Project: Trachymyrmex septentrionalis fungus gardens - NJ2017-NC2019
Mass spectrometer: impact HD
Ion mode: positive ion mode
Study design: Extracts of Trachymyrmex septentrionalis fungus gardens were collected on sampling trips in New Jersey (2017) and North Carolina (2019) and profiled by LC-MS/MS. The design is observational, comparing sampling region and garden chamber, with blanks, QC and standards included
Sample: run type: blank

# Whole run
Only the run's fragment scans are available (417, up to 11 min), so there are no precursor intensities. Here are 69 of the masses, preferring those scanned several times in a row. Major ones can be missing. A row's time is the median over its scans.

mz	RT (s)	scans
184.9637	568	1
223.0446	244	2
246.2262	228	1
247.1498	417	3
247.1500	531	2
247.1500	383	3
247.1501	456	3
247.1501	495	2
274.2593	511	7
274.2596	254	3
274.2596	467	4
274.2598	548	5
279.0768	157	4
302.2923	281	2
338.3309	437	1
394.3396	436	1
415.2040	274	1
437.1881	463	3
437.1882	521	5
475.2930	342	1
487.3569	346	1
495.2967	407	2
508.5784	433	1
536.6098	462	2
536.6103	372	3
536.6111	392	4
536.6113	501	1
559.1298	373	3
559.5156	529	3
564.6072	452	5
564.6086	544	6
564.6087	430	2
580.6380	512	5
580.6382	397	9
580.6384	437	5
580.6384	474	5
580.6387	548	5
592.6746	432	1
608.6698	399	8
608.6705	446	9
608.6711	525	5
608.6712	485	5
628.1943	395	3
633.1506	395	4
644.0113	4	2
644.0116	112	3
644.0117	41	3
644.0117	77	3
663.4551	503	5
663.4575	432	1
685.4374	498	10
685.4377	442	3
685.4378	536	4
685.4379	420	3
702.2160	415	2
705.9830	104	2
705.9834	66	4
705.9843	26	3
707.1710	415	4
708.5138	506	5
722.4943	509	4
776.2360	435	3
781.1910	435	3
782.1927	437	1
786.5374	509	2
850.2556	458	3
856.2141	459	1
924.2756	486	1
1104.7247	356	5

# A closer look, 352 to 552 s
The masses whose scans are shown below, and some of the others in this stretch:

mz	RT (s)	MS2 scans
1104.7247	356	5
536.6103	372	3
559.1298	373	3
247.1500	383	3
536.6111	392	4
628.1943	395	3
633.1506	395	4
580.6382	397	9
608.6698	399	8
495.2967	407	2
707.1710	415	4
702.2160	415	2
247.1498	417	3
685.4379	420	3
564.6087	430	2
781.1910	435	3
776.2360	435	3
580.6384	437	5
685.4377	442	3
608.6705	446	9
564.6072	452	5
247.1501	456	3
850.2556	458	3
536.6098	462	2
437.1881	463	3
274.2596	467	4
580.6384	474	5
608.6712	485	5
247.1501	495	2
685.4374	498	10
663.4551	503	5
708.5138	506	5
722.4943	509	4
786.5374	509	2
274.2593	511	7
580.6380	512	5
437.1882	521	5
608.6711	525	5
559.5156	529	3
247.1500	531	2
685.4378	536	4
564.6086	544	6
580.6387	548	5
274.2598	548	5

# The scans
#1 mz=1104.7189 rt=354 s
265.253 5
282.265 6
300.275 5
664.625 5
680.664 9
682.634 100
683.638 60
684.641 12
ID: Tentatively MIPC-D (C24), CCCCCCCCCCCCCCCCCCCCCC(O)C(O)C(=O)NC(COP(=O)(O)OC1C(O)C(O)C(O)C(O)C1OC1OC(CO)C(O)C(O)C1O)C(O)C(O)CCCCCCCCCCCCCC or a related isomer (C54H106NO19P, [M+H]+). Confidence 0.52.
Candidates for C54H106NO19P [M+H]+, with the chance of each:
- MIPC-D (C24), CCCCCCCCCCCCCCCCCCCCCC(O)C(O)C(=O)NC(COP(=O)(O)OC1C(O)C(O)C(O)C(O)C1OC1OC(CO)C(O)C(O)C1O)C(O)C(O)CCCCCCCCCCCCCC, p=0.16
- not listed, p=0.84
Peak formulas, by exact mass:
- 265.253: C18H33O+
- 664.625: C42H82NO4+
- 682.634: C42H84NO5+

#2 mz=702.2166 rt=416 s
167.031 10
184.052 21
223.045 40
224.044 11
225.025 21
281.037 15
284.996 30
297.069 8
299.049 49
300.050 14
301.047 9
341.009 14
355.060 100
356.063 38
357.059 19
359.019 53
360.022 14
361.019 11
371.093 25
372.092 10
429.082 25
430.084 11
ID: Ranked ion formulas (unconfirmed): C35H40BrF3N3O4+ 0.83. If right, neutral C35H39BrF3N3O4, [M+H]+. If C35H40BrF3N3O4+: assigned product ions: 429.082 C18H23BrFN2O4+, 371.093 C17H22BrF2N2+, 281.037 C12H7F2N2O4+, 224.044 C8H16BrFN+, 223.045 C7H16BrN2O+, 184.052 C7H7FN3O2+.

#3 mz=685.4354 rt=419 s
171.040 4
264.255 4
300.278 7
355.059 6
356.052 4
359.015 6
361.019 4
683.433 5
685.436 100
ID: Tentative composition C42H63NaO4P+. Another ion of the same compound would help confirm this.

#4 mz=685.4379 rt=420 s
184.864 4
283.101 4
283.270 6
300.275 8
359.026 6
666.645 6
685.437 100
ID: Tentative composition C42H63NaO4P+. Another ion of the same compound would help confirm this.

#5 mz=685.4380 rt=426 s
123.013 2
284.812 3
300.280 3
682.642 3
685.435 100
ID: The ion is C42H63NaO4P+. Another ion of the same compound would help confirm this.

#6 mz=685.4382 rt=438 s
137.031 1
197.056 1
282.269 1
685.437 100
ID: Tentative composition C42H63NaO4P+. Another ion of the same compound would help confirm this.

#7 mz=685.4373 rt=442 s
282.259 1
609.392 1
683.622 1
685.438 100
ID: The ion is C42H63NaO4P+. Another ion of the same compound would help confirm this.

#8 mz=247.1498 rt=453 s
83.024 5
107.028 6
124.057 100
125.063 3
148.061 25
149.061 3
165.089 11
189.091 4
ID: Unassigned.

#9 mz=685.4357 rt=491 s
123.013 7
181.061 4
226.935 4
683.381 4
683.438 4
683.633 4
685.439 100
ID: Tentative composition C42H63NaO4P+. Another ion of the same compound would help confirm this.

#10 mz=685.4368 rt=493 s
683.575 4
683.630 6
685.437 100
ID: The ion is C42H63NaO4P+. Another ion of the same compound would help confirm this.

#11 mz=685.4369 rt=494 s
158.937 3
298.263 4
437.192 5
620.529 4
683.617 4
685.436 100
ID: The ion is C42H63NaO4P+. Another ion of the same compound would help confirm this.

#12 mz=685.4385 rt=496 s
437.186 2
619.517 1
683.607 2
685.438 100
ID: Tentative composition C42H63NaO4P+. Another ion of the same compound would help confirm this.

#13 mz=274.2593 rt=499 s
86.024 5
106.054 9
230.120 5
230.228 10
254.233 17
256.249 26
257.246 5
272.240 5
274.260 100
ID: Losses from the precursor: H2O to 256.249.

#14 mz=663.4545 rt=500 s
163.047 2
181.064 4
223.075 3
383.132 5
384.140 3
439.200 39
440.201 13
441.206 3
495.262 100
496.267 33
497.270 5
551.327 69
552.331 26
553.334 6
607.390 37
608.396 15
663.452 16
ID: The ion is C42H64O4P+. This scan alone may not settle the call.

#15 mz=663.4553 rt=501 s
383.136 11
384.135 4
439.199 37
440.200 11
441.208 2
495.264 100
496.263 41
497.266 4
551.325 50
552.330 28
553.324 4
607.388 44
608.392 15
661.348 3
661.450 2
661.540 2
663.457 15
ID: The ion is C42H64O4P+. This scan alone may not settle the call.

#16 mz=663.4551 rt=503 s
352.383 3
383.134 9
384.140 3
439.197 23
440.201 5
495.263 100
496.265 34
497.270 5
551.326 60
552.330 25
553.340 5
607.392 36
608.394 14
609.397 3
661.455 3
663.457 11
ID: The ion is C42H64O4P+. This scan alone may not settle the call.

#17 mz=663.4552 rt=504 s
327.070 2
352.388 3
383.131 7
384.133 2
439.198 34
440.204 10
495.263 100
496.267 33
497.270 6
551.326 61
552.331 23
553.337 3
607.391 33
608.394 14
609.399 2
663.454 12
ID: The ion is C42H64O4P+. This scan alone may not settle the call.

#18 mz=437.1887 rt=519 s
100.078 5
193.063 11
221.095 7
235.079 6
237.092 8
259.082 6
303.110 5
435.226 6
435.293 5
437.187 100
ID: Tentative composition C25H29N2O3S+. This scan alone may not settle the call.

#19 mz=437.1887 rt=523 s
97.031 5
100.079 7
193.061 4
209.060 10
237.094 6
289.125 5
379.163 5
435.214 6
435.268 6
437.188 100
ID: Tentative composition C25H29N2O3S+. This scan alone may not settle the call.

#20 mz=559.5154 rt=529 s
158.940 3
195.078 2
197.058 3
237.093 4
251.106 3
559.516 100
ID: Reads as inorganic or metal-containing ion. This scan alone may not settle the call. Confidence 0.78.

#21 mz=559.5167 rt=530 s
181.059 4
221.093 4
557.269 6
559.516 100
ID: Reads as inorganic or metal-containing ion. This scan alone may not settle the call. Confidence 0.61.

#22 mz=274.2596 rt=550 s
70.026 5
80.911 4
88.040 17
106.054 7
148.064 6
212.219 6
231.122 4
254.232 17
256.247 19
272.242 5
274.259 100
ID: Losses from the precursor: H2O to 256.247.

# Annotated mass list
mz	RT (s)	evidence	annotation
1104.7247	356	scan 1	tentatively MIPC-D (C24) or an isomer, C54H106NO19P [M+H]+
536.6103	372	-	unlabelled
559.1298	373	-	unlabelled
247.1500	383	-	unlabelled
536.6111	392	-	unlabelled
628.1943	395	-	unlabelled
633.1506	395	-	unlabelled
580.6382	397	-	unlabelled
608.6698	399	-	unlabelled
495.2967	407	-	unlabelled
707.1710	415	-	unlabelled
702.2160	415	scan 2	unlabelled
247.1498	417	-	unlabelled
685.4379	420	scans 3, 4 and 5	tentatively C42H63NaO4P+
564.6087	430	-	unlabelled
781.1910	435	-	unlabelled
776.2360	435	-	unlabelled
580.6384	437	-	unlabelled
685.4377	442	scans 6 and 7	tentatively C42H63NaO4P+
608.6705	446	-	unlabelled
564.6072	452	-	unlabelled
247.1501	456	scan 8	unlabelled
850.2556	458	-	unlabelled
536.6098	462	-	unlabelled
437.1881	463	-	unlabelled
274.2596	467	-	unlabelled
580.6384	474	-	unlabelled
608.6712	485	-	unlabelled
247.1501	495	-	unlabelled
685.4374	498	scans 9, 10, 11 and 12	tentatively C42H63NaO4P+
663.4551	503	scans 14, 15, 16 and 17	probably C42H64O4P+
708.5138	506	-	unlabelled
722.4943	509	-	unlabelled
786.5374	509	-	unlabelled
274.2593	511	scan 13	unlabelled
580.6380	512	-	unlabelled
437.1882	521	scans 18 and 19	tentatively C25H29N2O3S+
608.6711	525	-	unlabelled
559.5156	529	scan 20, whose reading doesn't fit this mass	unlabelled
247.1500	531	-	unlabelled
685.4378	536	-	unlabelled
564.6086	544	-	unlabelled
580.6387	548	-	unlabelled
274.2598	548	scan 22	unlabelled